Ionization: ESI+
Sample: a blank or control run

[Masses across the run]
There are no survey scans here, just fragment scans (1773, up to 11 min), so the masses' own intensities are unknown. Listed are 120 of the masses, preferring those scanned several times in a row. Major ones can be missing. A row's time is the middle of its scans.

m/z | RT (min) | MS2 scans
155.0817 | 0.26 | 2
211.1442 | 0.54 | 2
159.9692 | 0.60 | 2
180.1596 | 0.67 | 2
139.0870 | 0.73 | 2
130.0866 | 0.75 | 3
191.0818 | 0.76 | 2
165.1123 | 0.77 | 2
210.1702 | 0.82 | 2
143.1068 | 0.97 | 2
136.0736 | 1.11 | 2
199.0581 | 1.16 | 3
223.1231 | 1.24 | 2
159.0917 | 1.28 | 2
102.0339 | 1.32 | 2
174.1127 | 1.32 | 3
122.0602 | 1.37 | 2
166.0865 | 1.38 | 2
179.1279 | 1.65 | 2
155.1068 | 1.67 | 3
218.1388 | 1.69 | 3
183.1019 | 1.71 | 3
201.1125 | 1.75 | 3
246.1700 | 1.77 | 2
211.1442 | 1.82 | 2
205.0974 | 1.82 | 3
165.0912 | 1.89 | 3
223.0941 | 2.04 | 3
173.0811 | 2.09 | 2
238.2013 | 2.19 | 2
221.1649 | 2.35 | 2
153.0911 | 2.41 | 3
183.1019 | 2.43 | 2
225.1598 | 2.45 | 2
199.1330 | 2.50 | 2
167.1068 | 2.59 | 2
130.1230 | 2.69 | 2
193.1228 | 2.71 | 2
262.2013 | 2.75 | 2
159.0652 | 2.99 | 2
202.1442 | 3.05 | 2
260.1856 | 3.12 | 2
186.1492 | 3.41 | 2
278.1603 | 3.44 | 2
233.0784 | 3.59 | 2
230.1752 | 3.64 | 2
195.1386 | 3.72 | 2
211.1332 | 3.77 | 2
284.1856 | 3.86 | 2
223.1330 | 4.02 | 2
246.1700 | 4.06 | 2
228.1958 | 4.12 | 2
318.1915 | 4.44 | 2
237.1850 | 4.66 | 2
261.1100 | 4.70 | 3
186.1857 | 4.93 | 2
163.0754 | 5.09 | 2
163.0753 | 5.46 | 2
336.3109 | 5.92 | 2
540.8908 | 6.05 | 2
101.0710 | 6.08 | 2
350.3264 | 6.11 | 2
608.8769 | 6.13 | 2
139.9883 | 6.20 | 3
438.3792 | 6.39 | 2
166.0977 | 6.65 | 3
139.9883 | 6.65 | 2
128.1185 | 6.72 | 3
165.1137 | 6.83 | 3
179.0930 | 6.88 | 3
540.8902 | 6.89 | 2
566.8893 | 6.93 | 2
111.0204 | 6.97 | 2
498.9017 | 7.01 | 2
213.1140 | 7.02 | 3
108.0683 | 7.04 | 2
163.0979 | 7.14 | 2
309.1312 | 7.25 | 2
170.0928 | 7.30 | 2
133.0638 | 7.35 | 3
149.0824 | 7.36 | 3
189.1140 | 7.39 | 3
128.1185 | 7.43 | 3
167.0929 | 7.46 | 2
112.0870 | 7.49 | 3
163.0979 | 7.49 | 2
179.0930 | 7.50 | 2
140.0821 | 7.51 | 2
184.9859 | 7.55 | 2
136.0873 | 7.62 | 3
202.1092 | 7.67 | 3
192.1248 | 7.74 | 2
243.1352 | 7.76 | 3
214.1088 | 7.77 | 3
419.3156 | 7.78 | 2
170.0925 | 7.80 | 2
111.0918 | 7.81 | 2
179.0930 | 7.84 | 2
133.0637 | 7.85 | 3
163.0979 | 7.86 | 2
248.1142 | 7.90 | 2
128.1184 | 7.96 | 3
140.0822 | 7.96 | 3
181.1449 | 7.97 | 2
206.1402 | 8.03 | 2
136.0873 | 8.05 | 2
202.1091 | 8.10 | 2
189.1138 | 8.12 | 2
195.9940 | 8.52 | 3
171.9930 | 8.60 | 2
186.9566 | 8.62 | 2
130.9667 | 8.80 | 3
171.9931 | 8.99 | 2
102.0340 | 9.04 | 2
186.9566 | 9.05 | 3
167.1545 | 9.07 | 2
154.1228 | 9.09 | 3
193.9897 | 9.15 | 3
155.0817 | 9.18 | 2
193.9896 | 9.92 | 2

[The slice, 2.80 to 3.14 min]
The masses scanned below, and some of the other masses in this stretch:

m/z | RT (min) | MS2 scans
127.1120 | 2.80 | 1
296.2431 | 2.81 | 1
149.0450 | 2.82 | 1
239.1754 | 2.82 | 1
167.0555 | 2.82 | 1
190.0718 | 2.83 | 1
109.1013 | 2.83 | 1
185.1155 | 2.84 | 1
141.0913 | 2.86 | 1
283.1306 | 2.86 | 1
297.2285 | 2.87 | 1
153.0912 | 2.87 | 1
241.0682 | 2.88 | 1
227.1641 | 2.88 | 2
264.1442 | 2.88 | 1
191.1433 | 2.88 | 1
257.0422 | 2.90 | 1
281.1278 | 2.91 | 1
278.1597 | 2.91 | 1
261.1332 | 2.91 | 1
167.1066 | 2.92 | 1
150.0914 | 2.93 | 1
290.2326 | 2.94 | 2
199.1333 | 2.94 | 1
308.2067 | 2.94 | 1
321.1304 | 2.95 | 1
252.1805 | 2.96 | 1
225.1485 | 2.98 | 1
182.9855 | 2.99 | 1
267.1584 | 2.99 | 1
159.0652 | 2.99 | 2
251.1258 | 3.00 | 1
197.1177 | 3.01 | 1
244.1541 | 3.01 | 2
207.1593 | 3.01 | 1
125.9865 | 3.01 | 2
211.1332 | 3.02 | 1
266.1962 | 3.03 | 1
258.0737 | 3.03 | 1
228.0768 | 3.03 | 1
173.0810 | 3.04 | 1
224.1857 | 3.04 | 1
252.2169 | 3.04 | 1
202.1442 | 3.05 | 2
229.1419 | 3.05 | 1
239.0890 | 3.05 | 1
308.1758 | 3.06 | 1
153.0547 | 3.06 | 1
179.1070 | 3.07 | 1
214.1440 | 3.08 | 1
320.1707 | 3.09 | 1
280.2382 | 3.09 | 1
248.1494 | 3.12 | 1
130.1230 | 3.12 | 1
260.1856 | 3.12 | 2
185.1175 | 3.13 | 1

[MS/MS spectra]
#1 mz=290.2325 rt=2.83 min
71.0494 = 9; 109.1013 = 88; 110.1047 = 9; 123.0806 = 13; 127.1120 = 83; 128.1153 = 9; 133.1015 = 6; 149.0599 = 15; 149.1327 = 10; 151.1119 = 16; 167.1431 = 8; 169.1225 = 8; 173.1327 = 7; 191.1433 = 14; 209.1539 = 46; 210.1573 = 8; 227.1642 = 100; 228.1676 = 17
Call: Peaks explained: 227.1642 C13H23O3+, 209.1539 C13H21O2+, 191.1433 C13H19O+, 151.1119 C10H15O+, 127.1120 C8H15O+, 109.1013 C8H13+. Likely formula C15H28O4 ([M+NH4]+, ion C15H32NO4+).

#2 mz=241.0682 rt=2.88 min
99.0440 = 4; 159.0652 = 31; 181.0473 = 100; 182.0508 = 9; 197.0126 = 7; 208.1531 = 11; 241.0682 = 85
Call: Mass differences fit C2H4O2 to 181.0473. Fragments: 181.0473 C7H10NaO4+, 159.0652 C7H11O4+. Likely triacetin, CC(=O)OCC(COC(C)=O)OC(C)=O (C9H14O6, [M+Na]+).
Candidates for C9H14O6 [M+Na]+, with the chance of each:
triacetin, CC(=O)OCC(COC(C)=O)OC(C)=O (87%)
not listed (13%)

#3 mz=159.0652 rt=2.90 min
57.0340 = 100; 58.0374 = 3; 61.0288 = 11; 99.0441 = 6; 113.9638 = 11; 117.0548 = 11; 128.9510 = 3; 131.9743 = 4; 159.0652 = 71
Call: Mass differences fit C2H2O to 117.0548. Assigned ions: 117.0548 C5H9O3+, 57.0340 C3H5O+. Tentative composition C7H11O4+. May be an in-source fragment.

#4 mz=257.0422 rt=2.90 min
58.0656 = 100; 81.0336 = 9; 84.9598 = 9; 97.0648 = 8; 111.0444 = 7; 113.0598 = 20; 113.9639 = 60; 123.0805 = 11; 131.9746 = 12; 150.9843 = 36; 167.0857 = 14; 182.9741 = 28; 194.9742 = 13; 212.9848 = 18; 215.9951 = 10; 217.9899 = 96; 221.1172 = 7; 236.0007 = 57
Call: Appears at about the same time as scan 2, and together they fit one molecule, C9H14O6, as [M+Na]+ there and [M+K]+ here. Going by this scan only: Fragments with one fitting formula: 113.0598 C6H9O2+, 111.0444 C6H7O2+, 97.0648 C6H9O+, 81.0336 C5H5O+, 58.0656 C3H8N+.

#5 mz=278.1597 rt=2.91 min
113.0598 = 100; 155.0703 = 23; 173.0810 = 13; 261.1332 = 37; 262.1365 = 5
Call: Assigned product ions: 261.1332 C12H21O6+, 173.0810 C8H13O4+, 113.0598 C6H9O2+. Likely formula C12H20O6 ([M+NH4]+, ion C12H24NO6+).

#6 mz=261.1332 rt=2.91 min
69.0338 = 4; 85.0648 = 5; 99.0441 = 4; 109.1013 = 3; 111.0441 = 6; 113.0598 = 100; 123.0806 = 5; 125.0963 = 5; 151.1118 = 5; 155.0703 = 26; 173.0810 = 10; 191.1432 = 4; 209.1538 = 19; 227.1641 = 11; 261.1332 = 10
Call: Comes out with scan 5, and together they fit one molecule, C12H20O6, as [M+NH4]+ there and [M+H]+ here. That would make the ion C12H21O6+.

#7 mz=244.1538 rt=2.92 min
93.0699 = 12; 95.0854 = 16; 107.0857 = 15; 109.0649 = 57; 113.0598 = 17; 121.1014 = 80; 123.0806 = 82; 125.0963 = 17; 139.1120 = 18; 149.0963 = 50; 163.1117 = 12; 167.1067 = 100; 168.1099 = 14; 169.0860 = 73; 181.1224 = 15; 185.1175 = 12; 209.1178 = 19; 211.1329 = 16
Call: Fragment formulas: 169.0860 C9H13O3+, 167.1067 C10H15O2+, 123.0806 C8H11O+, 121.1014 C9H13+. Likely formula C12H18O4 ([M+NH4]+, ion C12H22NO4+).

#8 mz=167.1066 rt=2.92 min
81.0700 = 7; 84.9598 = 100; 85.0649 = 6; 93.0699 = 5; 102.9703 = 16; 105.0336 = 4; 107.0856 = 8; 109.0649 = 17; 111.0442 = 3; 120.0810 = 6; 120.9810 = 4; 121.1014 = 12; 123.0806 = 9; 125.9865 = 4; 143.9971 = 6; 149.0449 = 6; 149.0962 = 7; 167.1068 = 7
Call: Mass differences fit CH2O2 to 121.1014. Peaks explained: 123.0806 C8H11O+, 121.1014 C9H13+, 109.0649 C7H9O+, 107.0856 C8H11+. Likely formula C10H14O2 ([M+H]+, ion C10H15O2+). Much of the strong signal is not assigned to this ion.

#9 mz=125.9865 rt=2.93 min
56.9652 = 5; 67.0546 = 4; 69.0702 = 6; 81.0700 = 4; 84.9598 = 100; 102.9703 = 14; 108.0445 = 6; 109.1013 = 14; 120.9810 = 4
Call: Likely calcium adduct ion: CaC3H4NO2+.

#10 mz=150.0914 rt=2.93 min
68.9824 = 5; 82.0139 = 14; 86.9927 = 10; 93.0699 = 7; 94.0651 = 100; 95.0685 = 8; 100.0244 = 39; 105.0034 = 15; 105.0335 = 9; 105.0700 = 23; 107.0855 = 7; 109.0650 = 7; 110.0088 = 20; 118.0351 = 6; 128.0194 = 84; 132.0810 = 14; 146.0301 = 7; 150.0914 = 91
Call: Mass differences fit H2O to 132.0810, CH3NO to 105.0700. Assigned product ions: 132.0810 C9H10N+, 109.0650 C7H9O+, 105.0700 C8H9+, 105.0335 C7H5O+, 94.0651 C6H8N+, 93.0699 C7H9+. Ion formula C9H12NO+; adduct and structure open.

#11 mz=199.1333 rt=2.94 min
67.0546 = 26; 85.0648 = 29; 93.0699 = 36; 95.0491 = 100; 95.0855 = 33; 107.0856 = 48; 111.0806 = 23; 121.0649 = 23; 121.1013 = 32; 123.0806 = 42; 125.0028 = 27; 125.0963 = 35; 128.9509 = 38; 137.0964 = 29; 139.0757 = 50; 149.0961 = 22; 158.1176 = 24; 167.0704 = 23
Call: Assigned product ions: 139.0757 C8H11O2+, 107.0856 C8H11+, 95.0491 C6H7O+. Likely formula C11H18O3 ([M+H]+, ion C11H19O3+).

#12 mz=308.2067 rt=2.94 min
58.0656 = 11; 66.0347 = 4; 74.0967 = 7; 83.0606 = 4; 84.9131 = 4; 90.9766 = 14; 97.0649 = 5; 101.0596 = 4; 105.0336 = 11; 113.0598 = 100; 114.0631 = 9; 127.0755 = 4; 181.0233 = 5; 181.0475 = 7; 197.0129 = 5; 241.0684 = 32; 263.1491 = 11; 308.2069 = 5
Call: Mass differences fit C2H7N to 263.1491. Fragment formulas: 263.1491 C12H23O6+, 113.0598 C6H9O2+, 105.0336 C7H5O+, 97.0649 C6H9O+. Tentative composition C14H30NO6+.
Candidates for C14H26O6 [M+NH4]+, with the chance of each:
C=C(C)C(=O)OCCOCCOCCOCCOCC (10%)
not listed (90%)

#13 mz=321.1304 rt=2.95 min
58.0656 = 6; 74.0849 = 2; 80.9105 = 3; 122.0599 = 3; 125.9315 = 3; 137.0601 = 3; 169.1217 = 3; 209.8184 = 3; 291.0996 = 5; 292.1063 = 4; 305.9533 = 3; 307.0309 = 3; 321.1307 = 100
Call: Ion formula C15H22NaO6+; adduct and structure open. Another ion of the same compound would help confirm this.

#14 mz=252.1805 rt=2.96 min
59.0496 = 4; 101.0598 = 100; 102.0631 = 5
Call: Assigned ions: 101.0598 C5H9O2+, 59.0496 C3H7O+. Tentative composition C11H26NO5+.

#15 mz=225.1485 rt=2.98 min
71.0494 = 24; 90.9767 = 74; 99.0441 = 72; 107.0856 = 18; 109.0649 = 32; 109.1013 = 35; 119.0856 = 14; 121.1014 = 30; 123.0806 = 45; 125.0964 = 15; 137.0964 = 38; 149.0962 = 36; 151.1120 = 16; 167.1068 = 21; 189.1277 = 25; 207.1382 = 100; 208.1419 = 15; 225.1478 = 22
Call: Assigned product ions: 207.1382 C13H19O2+, 137.0964 C9H13O+, 123.0806 C8H11O+, 99.0441 C5H7O2+. Likely formula C13H20O3 ([M+H]+, ion C13H21O3+).

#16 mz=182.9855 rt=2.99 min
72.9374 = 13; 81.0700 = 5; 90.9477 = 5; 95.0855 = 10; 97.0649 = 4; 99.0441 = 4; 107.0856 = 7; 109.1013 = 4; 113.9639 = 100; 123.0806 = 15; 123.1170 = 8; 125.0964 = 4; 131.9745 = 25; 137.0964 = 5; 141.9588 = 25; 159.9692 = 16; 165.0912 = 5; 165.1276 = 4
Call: Likely iron adduct ion: FeC5H7N2O2+. A better scan would help confirm this.

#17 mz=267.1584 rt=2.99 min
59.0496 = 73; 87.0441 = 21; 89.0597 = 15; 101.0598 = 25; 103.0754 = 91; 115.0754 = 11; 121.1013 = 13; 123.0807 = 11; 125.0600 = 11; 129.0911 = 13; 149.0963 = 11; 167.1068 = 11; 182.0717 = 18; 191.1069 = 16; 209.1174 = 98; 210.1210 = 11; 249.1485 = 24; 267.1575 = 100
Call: Mass differences fit H2O to 249.1485, C6H10O4 to 121.1013. Candidate ion formulas, none certain: C15H23O4+, score 0.84. Assuming C15H23O4+: fragment formulas: 209.1174 C12H17O3+, 103.0754 C5H11O2+, 59.0496 C3H7O+.

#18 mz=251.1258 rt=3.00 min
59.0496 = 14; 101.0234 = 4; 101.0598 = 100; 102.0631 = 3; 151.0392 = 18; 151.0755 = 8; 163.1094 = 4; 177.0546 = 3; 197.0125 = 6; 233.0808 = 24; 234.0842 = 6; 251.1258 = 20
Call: Likely formula C12H20O4 ([M+Na]+, ion C12H20NaO4+). Another ion of the same compound would help confirm this.

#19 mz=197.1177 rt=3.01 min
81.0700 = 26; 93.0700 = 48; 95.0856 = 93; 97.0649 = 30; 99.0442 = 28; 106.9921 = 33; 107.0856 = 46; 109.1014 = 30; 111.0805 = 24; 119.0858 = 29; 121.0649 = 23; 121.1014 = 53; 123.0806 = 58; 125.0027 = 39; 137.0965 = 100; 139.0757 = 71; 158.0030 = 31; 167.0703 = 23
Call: Assigned product ions: 139.0757 C8H11O2+, 137.0965 C9H13O+, 123.0806 C8H11O+, 121.1014 C9H13+, 95.0856 C7H11+, 93.0700 C7H9+. Ion formula C11H17O3+; adduct and structure open.

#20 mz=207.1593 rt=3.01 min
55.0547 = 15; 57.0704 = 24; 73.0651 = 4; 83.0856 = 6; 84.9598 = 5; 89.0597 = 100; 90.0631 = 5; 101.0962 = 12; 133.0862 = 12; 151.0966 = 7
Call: Assigned ions: 151.0966 C6H15O4+, 133.0862 C6H13O3+, 101.0962 C6H13O+, 89.0597 C4H9O2+, 57.0704 C4H9+, 55.0547 C4H7+. Ion formula C10H23O4+; adduct and structure open.

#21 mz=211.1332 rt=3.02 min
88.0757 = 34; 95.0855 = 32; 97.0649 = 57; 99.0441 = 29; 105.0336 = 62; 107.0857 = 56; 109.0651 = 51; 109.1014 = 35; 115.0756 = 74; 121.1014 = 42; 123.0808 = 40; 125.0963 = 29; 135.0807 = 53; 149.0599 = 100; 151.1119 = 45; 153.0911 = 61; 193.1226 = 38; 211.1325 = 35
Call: Assigned ions: 149.0599 C9H9O2+, 115.0756 C6H11O2+, 105.0336 C7H5O+. Likely formula C12H18O3 ([M+H]+, ion C12H19O3+).

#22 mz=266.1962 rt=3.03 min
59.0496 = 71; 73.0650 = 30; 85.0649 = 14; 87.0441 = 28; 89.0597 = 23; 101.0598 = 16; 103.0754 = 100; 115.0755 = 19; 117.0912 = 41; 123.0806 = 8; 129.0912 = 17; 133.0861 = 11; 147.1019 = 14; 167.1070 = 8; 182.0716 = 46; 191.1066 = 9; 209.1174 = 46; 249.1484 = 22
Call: Assigned product ions: 117.0912 C6H13O2+, 103.0754 C5H11O2+, 73.0650 C4H9O+, 59.0496 C3H7O+. Likely formula C12H24O5 ([M+NH4]+, ion C12H28NO5+).

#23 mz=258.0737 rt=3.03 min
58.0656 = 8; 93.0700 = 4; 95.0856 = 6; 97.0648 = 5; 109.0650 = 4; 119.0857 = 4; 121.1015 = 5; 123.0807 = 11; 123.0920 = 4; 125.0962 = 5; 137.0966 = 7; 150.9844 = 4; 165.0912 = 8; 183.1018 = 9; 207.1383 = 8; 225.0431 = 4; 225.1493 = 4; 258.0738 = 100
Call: Peaks explained: 165.0912 C10H13O2+, 123.0807 C8H11O+. Tentative composition C12H13NNaO4+.

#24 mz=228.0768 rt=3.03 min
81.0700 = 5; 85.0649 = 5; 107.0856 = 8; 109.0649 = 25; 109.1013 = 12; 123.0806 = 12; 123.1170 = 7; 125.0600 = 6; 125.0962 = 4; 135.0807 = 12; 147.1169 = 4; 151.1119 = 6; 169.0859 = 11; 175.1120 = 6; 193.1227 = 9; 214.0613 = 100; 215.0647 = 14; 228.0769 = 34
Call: Fragments with one fitting formula: 135.0807 C9H11O+, 123.0806 C8H11O+, 109.1013 C8H13+, 109.0649 C7H9O+, 107.0856 C8H11+.

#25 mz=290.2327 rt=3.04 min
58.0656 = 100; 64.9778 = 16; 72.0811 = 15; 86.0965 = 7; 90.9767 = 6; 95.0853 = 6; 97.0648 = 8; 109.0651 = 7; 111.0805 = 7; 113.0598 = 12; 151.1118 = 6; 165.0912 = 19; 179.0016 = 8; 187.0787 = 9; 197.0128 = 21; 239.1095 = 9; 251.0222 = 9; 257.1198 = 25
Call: Peaks explained: 113.0598 C6H9O2+, 72.0811 C4H10N+, 58.0656 C3H8N+. Tentative composition C15H32NO4+.

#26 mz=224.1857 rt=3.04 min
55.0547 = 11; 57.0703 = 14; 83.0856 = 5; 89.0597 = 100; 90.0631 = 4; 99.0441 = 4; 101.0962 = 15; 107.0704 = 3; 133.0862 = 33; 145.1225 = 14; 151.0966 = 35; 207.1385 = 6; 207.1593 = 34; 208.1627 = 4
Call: Fragment formulas: 207.1593 C10H23O4+, 151.0966 C6H15O4+, 89.0597 C4H9O2+. Best structure, with high confidence: Triethylene glycol monobutyl ether, CCCCOCCOCCOCCO (C10H22O4, [M+NH4]+). Class: Organooxygen compounds.
Candidates for C10H22O4 [M+NH4]+, with the chance of each:
Triethylene glycol monobutyl ether, CCCCOCCOCCOCCO (96%)
not listed (4%)

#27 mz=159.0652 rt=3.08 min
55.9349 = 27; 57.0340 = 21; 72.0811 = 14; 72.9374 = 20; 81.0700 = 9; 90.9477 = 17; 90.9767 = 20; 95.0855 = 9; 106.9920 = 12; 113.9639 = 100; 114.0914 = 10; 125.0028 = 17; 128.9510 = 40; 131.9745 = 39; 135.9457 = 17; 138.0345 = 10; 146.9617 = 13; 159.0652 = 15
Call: Ion formula C7H11O4+; adduct and structure open. A better scan would help confirm this. Much of the strong signal is not assigned to this ion.

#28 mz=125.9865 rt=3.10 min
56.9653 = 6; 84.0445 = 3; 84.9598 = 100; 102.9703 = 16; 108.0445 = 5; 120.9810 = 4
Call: Likely calcium adduct ion: CaC3H4NO2+.

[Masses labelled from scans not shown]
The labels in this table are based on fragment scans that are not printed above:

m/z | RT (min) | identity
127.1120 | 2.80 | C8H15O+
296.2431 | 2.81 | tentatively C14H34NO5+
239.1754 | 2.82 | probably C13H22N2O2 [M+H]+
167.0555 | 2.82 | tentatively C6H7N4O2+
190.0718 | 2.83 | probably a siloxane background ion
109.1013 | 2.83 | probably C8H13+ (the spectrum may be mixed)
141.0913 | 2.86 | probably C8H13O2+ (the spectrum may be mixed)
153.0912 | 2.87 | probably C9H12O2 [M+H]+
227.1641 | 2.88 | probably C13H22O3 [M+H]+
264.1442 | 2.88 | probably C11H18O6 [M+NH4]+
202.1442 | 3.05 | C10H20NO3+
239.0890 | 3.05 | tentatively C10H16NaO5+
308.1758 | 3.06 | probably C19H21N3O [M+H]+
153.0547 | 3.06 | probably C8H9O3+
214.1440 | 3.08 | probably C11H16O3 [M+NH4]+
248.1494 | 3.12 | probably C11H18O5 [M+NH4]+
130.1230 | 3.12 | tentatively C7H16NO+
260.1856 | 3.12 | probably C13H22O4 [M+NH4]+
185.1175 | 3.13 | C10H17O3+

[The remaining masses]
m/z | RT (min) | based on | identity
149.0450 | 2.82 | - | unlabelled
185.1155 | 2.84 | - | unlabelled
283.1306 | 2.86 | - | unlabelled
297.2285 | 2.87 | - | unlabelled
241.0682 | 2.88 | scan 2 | likely triacetin, C9H14O6 [M+Na]+
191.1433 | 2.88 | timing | probably [M+H-2H2O]+ of the molecule that gives 227.1641 (C13H22O3)
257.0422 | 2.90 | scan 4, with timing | probably [M+K]+ of the molecule that gives 241.0682 (likely triacetin)
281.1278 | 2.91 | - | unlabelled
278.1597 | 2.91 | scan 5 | probably C12H20O6 [M+NH4]+
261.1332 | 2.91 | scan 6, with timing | probably [M+H]+ of the molecule that gives 278.1597 (C12H20O6)
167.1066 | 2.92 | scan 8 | probably C10H14O2 [M+H]+ (the spectrum may be mixed)
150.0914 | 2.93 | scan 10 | probably C9H12NO+
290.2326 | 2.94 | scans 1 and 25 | probably C15H28O4 [M+NH4]+
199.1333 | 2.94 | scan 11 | probably C11H18O3 [M+H]+
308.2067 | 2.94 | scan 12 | tentatively C14H30NO6+
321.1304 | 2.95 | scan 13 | probably C15H22NaO6+
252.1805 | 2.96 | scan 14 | tentatively C11H26NO5+
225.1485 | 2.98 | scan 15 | probably C13H20O3 [M+H]+
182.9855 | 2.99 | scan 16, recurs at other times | probably an iron adduct ion (perhaps background, or a peak's tail)
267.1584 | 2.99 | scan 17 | unlabelled
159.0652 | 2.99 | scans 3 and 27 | tentatively C7H11O4+
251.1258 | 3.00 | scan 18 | probably C12H20O4 [M+Na]+
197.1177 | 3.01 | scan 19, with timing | probably [M+H]+ of the molecule that gives 214.1440 (C11H16O3)
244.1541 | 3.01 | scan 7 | probably C12H18O4 [M+NH4]+
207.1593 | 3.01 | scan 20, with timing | probably [M+H]+ of the molecule that gives 224.1857 (Triethylene glycol monobutyl ether), usually a lab contaminant
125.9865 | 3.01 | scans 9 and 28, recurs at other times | probably a calcium adduct ion (perhaps background, or a peak's tail)
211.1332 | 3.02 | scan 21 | probably C12H18O3 [M+H]+
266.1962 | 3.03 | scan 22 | probably C12H24O5 [M+NH4]+
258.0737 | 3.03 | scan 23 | tentatively C12H13NNaO4+
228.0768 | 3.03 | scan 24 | unlabelled
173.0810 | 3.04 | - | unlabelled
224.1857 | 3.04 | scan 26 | Triethylene glycol monobutyl ether, C10H22O4 [M+NH4]+, usually a lab contaminant
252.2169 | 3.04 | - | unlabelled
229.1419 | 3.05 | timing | probably [M+Na]+ of the molecule that gives 224.1857 (Triethylene glycol monobutyl ether), usually a lab contaminant
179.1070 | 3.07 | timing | probably [M+H-H2O]+ of the molecule that gives 214.1440 (C11H16O3)
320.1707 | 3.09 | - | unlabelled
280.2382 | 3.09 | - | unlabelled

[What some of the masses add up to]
- At 2.88 min, 2 masses probably come from one molecule, likely triacetin (C9H14O6): 241.0682 [M+Na]+ and 257.0422 [M+K]+.
- At 2.88 min, 2 masses probably come from one molecule, C13H22O3: 227.1641 [M+H]+ and 191.1433 [M+H-2H2O]+.
- At 2.91 min, 2 masses probably come from one molecule, C12H20O6: 278.1597 [M+NH4]+ and 261.1332 [M+H]+.
- At 3.04 min, 3 masses probably come from one molecule, Triethylene glycol monobutyl ether (C10H22O4), usually a lab contaminant: 224.1857 [M+NH4]+, 207.1593 [M+H]+ and 229.1419 [M+Na]+.
- At 3.08 min, 3 masses probably come from one molecule, C11H16O3: 214.1440 [M+NH4]+, 197.1177 [M+H]+ and 179.1070 [M+H-H2O]+.